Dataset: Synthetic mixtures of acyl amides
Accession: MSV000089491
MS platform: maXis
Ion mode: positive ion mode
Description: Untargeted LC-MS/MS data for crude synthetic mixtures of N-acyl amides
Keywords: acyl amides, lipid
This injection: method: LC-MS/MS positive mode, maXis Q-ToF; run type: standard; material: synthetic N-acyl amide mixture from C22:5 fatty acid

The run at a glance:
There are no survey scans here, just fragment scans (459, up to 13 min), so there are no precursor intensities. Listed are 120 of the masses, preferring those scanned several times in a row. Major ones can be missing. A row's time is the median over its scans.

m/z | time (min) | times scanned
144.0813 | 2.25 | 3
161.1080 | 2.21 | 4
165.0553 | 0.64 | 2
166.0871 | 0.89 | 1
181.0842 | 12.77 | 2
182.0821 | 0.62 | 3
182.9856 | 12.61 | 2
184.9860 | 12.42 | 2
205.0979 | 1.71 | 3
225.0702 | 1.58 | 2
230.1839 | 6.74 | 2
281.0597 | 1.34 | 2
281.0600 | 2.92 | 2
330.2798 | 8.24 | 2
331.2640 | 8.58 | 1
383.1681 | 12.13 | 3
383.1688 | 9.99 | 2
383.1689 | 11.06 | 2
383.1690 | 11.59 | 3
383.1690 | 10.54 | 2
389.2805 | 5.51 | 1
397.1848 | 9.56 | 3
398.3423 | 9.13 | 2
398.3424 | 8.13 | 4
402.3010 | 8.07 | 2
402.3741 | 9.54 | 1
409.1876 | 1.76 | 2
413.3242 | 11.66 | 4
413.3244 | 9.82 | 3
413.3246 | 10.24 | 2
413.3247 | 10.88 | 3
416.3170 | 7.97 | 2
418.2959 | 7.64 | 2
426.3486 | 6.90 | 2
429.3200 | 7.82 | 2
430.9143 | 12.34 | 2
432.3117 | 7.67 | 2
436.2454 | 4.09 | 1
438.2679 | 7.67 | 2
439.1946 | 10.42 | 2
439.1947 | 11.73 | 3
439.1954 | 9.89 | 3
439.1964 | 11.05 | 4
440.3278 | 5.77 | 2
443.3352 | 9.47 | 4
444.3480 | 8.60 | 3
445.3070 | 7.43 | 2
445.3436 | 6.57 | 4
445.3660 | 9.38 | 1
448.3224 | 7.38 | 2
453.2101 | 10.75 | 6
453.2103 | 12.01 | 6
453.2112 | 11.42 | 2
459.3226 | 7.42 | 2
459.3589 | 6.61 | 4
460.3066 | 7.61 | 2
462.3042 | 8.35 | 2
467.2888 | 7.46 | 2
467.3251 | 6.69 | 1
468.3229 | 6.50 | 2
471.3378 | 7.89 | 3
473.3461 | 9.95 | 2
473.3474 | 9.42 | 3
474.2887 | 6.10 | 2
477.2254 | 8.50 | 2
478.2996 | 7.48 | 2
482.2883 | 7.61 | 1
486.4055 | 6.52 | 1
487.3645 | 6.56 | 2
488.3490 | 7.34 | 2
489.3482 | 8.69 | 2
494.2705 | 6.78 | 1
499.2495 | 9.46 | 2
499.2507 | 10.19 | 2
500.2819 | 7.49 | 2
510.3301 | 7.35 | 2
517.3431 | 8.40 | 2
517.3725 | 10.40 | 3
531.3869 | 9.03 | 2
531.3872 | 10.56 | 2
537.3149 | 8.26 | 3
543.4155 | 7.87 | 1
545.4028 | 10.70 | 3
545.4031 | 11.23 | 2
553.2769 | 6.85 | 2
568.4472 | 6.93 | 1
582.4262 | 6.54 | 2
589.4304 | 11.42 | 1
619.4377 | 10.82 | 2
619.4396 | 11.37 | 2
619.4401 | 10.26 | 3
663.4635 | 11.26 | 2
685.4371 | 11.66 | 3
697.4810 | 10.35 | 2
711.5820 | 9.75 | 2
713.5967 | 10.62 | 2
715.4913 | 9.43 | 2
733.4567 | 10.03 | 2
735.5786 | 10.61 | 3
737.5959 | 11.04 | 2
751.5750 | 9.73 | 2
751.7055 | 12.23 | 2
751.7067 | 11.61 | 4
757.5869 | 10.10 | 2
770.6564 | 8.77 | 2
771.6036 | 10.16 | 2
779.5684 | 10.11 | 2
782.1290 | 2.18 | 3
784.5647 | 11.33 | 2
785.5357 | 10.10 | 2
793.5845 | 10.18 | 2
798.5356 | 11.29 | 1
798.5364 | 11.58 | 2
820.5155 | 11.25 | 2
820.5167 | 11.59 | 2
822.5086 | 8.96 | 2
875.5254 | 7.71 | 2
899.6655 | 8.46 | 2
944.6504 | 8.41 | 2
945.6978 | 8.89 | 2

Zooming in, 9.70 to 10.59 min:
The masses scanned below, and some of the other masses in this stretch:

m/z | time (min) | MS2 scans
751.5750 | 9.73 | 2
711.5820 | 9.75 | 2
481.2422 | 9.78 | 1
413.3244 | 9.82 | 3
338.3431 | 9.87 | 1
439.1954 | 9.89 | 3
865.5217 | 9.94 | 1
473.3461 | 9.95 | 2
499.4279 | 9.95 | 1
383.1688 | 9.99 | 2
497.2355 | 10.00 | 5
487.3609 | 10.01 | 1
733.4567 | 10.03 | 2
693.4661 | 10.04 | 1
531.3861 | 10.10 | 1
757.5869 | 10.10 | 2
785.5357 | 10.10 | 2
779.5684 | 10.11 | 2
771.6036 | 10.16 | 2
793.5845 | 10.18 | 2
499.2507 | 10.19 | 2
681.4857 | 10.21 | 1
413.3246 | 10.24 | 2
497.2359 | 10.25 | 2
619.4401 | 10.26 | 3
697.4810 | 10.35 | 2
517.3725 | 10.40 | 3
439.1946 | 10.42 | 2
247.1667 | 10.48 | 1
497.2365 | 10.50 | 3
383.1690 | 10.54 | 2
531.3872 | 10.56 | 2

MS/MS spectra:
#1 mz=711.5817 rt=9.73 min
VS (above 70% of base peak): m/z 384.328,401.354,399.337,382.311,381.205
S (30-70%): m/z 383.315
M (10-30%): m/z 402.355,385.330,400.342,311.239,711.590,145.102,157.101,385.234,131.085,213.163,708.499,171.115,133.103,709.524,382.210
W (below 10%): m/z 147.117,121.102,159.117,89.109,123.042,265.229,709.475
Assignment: Low-mass fragments fit 159.117 C12H15+, 157.101 C12H13+, 145.102 C11H13+, 131.085 C10H11+. Formula: undetermined. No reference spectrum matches.

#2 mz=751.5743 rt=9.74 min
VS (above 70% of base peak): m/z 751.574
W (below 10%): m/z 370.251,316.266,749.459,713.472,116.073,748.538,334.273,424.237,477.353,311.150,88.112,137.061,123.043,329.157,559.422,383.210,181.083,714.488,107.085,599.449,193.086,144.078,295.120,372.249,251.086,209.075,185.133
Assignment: Low-mass fragments fit 107.085 C8H11+, 88.112 C5H14N+. Formula: undetermined. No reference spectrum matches.

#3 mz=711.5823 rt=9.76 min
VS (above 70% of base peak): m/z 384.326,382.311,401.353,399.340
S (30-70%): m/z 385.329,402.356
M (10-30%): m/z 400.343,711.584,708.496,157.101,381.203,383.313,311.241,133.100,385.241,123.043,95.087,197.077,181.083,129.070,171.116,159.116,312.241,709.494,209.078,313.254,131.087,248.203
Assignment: Low-mass fragments fit 157.101 C12H13+. Formula: undetermined. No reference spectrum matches.

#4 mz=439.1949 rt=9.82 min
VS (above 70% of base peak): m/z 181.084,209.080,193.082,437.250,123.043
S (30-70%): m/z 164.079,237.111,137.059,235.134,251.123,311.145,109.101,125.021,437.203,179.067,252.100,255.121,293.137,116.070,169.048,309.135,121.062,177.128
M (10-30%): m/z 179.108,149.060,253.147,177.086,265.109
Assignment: Losses from the precursor: C6H10O4 to 293.137. Low-mass fragments fit 109.101 C8H13+. Formula: undetermined. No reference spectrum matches.

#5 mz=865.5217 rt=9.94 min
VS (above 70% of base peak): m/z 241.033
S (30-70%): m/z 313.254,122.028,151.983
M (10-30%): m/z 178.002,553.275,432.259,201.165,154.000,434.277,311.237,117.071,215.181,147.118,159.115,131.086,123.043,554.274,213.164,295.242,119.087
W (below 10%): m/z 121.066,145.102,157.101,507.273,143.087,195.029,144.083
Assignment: Low-mass fragments fit 147.118 C11H15+, 145.102 C11H13+, 131.086 C10H11+, 121.066 C8H9O+. Formula: undetermined. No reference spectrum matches.

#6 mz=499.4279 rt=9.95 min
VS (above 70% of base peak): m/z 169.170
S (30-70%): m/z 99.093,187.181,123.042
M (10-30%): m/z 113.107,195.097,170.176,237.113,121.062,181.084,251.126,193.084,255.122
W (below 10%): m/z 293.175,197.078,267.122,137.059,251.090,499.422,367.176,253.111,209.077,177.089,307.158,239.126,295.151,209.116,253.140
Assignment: Low-mass fragments fit 113.107 C6H13N2+. Formula: undetermined. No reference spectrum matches.

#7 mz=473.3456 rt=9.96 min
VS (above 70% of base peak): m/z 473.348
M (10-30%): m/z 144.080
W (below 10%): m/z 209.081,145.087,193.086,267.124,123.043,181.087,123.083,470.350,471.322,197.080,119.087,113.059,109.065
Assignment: Low-mass fragments fit 145.087 C7H13O3+, 109.065 C7H9O+. Formula: undetermined. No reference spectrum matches.

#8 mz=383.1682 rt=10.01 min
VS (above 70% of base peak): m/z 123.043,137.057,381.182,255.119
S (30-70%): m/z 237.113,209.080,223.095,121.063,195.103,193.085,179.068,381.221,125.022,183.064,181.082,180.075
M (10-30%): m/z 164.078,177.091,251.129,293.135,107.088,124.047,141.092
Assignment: Likely formula C17H28O8 ([M+Na]+, ion C17H28NaO8+). A better scan would help confirm this.
Annotated peaks:
  121.063 = C6H10NaO+
  125.022 = C4H6NaO3+
  137.057 = C6H10NaO2+
  141.092 = C8H13O2+
  177.091 = C11H13O2+
  179.068 = C8H12NaO3+
  183.064 = C7H12NaO4+
  193.085 = C9H14NaO3+
  195.103 = C11H15O3+
  209.080 = C9H14NaO4+
  223.095 = C10H16NaO4+
  237.113 = C13H17O4+
  251.129 = C14H19O4+

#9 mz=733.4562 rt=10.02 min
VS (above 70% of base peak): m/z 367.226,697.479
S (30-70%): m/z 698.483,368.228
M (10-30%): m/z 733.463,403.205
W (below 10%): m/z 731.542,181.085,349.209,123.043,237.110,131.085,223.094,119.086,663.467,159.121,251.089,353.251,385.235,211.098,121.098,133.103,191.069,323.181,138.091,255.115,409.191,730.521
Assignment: Losses from the precursor: HCl to 697.479. Low-mass fragments fit 119.086 C9H11+. Formula: undetermined. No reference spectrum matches.

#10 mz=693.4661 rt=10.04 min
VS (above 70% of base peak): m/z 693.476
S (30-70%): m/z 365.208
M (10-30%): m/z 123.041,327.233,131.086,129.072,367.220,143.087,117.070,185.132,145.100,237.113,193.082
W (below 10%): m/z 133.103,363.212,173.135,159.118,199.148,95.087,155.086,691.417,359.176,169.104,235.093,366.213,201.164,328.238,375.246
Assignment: Low-mass fragments fit 155.086 C12H11+, 131.086 C10H11+. Formula: undetermined. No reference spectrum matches.

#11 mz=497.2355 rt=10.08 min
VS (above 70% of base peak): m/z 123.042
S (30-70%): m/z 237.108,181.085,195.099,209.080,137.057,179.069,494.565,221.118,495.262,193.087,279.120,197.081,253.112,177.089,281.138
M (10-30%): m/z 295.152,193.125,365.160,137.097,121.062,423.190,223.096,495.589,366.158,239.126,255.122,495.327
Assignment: Best ion formula, uncertain: C23H38NaO10+. A better scan would help confirm this.
Annotated peaks:
  121.062 = C6H10NaO+
  137.057 = C6H10NaO2+
  137.097 = C9H13O+
  177.089 = C9H14NaO2+
  179.069 = C8H12NaO3+
  181.085 = C8H14NaO3+
  193.087 = C11H13O3+
  195.099 = C9H16NaO3+
  197.081 = C10H13O4+
  221.118 = C13H17O3+
  239.126 = C11H20NaO4+
  279.120 = C13H20NaO5+
  295.152 = C14H24NaO5+

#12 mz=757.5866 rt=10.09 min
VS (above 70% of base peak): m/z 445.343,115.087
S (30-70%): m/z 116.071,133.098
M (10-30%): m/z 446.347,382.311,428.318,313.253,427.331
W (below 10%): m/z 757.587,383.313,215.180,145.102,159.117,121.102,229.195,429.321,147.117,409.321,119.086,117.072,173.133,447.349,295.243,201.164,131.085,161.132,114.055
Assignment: Low-mass fragments fit 147.117 C11H15+, 145.102 C11H13+, 121.102 C9H13+, 119.086 C9H11+, 116.071 C5H10NO2+, 115.087 C5H11N2O+. Formula: undetermined. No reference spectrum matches.

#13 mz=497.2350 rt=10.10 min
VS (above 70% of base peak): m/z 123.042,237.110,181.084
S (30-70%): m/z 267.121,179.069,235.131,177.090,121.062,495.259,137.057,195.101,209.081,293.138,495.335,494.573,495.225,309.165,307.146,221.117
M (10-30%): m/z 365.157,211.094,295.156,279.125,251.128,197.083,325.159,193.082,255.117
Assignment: Best ion formula, uncertain: C23H38NaO10+.
Annotated peaks:
  121.062 = C6H10NaO+
  177.090 = C9H14NaO2+
  179.069 = C8H12NaO3+
  181.084 = C8H14NaO3+
  195.101 = C9H16NaO3+
  209.081 = C11H13O4+
  211.094 = C9H16NaO4+
  221.117 = C13H17O3+
  235.131 = C12H20NaO3+
  237.110 = C11H18NaO4+
  251.128 = C14H19O4+
  255.117 = C20H15+
  267.121 = C12H20NaO5+
  293.138 = C14H22NaO5+
  295.156 = C16H23O5+

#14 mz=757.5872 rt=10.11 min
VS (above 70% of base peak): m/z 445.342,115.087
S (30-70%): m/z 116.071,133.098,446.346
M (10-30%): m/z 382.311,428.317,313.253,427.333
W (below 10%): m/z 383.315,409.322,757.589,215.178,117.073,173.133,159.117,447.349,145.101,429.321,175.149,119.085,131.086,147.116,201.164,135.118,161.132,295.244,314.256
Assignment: Low-mass fragments fit 173.133 C13H17+, 145.101 C11H13+, 133.098 C5H13N2O2+, 131.086 C10H11+, 116.071 C5H10NO2+, 115.087 C5H11N2O+. Formula: undetermined. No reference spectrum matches.

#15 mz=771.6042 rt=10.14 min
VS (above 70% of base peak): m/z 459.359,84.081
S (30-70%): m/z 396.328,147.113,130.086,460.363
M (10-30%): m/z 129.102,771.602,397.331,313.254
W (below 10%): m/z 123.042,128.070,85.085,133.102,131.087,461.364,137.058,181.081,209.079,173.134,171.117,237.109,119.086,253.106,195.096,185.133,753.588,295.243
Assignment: Low-mass fragments fit 147.113 C6H15N2O2+, 133.102 C10H13+, 130.086 C6H12NO2+, 84.081 C5H10N+. Possible markers: 84.081 (lysine or pipecolate immonium). Formula: undetermined. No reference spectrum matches.

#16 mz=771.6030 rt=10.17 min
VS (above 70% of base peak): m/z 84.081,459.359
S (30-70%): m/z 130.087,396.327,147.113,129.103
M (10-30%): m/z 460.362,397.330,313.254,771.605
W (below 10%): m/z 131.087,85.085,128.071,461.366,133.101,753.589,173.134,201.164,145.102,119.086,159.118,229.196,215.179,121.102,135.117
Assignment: Low-mass fragments fit 147.113 C6H15N2O2+, 130.087 C6H12NO2+, 129.103 C6H13N2O+, 84.081 C5H10N+. Possible markers: 84.081 (lysine or pipecolate immonium). Formula: undetermined. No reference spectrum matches.

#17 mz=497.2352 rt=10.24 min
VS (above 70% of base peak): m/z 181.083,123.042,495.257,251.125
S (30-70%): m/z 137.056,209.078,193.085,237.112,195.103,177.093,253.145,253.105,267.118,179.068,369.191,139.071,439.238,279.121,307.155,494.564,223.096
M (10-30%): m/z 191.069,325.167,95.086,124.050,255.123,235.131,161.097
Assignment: Likely formula C23H38O10 ([M+Na]+, ion C23H38NaO10+). A better scan would help confirm this.
Annotated peaks:
  95.086 = C7H11+
  161.097 = C11H13O+
  179.068 = C8H12NaO3+
  181.083 = C8H14NaO3+
  191.069 = C9H12NaO3+
  193.085 = C9H14NaO3+
  195.103 = C11H15O3+
  235.131 = C12H20NaO3+
  253.105 = C11H18NaO5+
  253.145 = C14H21O4+
  255.123 = C13H19O5+
  267.118 = C21H15+
  279.121 = C13H20NaO5+
  307.155 = C17H23O5+

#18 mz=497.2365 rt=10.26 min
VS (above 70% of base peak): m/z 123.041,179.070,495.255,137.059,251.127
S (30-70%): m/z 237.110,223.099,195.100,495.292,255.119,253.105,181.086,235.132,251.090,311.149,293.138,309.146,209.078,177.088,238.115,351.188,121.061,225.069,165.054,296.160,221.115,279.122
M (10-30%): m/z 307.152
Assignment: Ion formula C23H38NaO10+; adduct and structure open. A better scan would help confirm this.

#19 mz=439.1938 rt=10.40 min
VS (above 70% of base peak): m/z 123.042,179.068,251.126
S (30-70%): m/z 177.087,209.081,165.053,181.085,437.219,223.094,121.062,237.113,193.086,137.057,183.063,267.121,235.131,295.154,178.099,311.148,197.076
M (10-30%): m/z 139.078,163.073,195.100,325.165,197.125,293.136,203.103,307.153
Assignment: Losses from the precursor: C5H8O4 to 307.153, C6H10O4 to 293.136. Formula: undetermined. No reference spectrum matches.

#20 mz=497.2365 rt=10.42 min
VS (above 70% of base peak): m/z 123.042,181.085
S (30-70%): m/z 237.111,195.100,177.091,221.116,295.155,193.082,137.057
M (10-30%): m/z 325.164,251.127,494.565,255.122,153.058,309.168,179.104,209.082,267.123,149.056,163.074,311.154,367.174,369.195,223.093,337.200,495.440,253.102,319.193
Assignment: Likely formula C23H38O10 ([M+Na]+, ion C23H38NaO10+). A better scan would help confirm this.
Annotated peaks:
  163.074 = C8H12NaO2+
  177.091 = C11H13O2+
  195.100 = C9H16NaO3+
  209.082 = C11H13O4+
  221.116 = C11H18NaO3+
  237.111 = C11H18NaO4+
  251.127 = C12H20NaO4+
  253.102 = C20H13+
  267.123 = C14H19O5+
  295.155 = C16H23O5+
  309.168 = C15H26NaO5+
  325.164 = C15H26NaO6+
  337.200 = C17H30NaO5+
  367.174 = C17H28NaO7+

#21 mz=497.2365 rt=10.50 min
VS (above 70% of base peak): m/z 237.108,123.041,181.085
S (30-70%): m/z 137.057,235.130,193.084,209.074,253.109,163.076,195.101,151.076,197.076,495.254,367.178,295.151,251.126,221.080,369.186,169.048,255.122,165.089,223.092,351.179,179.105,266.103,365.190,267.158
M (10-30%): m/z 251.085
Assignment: Likely formula C23H38O10 ([M+Na]+, ion C23H38NaO10+). A better scan would help confirm this.
Annotated peaks:
  137.057 = C6H10NaO2+
  151.076 = C9H11O2+
  163.076 = C10H11O2+
  165.089 = C8H14NaO2+
  169.048 = C6H10NaO4+
  179.105 = C9H16NaO2+
  181.085 = C8H14NaO3+
  193.084 = C9H14NaO3+
  195.101 = C9H16NaO3+
  221.080 = C10H14NaO4+
  251.085 = C20H11+
  251.126 = C12H20NaO4+
  253.109 = C13H17O5+
  255.122 = C11H20NaO5+
  267.158 = C13H24NaO4+
  351.179 = C17H28NaO6+

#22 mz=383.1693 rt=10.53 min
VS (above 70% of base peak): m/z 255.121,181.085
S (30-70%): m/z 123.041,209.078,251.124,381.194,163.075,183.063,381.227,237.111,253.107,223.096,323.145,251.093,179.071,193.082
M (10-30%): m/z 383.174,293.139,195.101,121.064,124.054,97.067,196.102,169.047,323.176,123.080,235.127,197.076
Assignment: Best ion formula, uncertain: C17H28NaO8+. A better scan would help confirm this.

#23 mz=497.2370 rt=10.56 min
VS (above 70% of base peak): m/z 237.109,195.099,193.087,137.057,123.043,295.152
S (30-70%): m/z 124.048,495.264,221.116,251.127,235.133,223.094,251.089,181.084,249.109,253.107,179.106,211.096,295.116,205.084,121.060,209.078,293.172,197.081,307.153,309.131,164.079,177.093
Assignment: Likely formula C23H38O10 ([M+Na]+, ion C23H38NaO10+). A better scan would help confirm this.
Annotated peaks:
  137.057 = C6H10NaO2+
  179.106 = C11H15O2+
  181.084 = C8H14NaO3+
  193.087 = C11H13O3+
  197.081 = C10H13O4+
  205.084 = C10H14NaO3+
  209.078 = C9H14NaO4+
  221.116 = C11H18NaO3+
  223.094 = C10H16NaO4+
  235.133 = C14H19O3+
  251.089 = C11H16NaO5+
  251.127 = C12H20NaO4+
  253.107 = C13H17O5+
  293.172 = C15H26NaO4+
  295.116 = C13H20NaO6+
  295.152 = C14H24NaO5+
  307.153 = C15H24NaO5+
  309.131 = C14H22NaO6+

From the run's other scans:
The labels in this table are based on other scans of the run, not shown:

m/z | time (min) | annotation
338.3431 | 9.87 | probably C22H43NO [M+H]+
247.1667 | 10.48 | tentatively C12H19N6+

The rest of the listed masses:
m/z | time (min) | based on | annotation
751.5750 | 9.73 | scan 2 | no label
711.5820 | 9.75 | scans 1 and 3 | no label
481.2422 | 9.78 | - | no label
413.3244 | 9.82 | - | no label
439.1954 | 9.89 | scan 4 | no label
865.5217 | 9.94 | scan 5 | no label
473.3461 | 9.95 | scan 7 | no label
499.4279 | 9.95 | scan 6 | no label
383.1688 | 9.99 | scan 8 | probably C17H28O8 [M+Na]+
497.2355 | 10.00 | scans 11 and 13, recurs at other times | tentatively C23H38NaO10+ (perhaps background, or a peak's tail)
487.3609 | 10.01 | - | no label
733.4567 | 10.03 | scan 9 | no label
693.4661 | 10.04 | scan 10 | no label
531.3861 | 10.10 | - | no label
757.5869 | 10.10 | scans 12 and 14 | no label
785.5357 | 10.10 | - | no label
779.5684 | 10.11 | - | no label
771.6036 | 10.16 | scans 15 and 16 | no label
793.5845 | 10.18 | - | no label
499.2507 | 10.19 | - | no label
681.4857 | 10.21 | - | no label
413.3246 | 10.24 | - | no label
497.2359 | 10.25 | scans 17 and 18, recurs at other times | probably C23H38O10 [M+Na]+ (perhaps background, or a peak's tail)
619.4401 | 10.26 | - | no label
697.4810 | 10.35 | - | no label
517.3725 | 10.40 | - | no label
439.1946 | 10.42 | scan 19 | no label
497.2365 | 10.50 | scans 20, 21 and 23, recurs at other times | probably C23H38O10 [M+Na]+ (perhaps background, or a peak's tail)
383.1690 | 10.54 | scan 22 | tentatively C17H28NaO8+
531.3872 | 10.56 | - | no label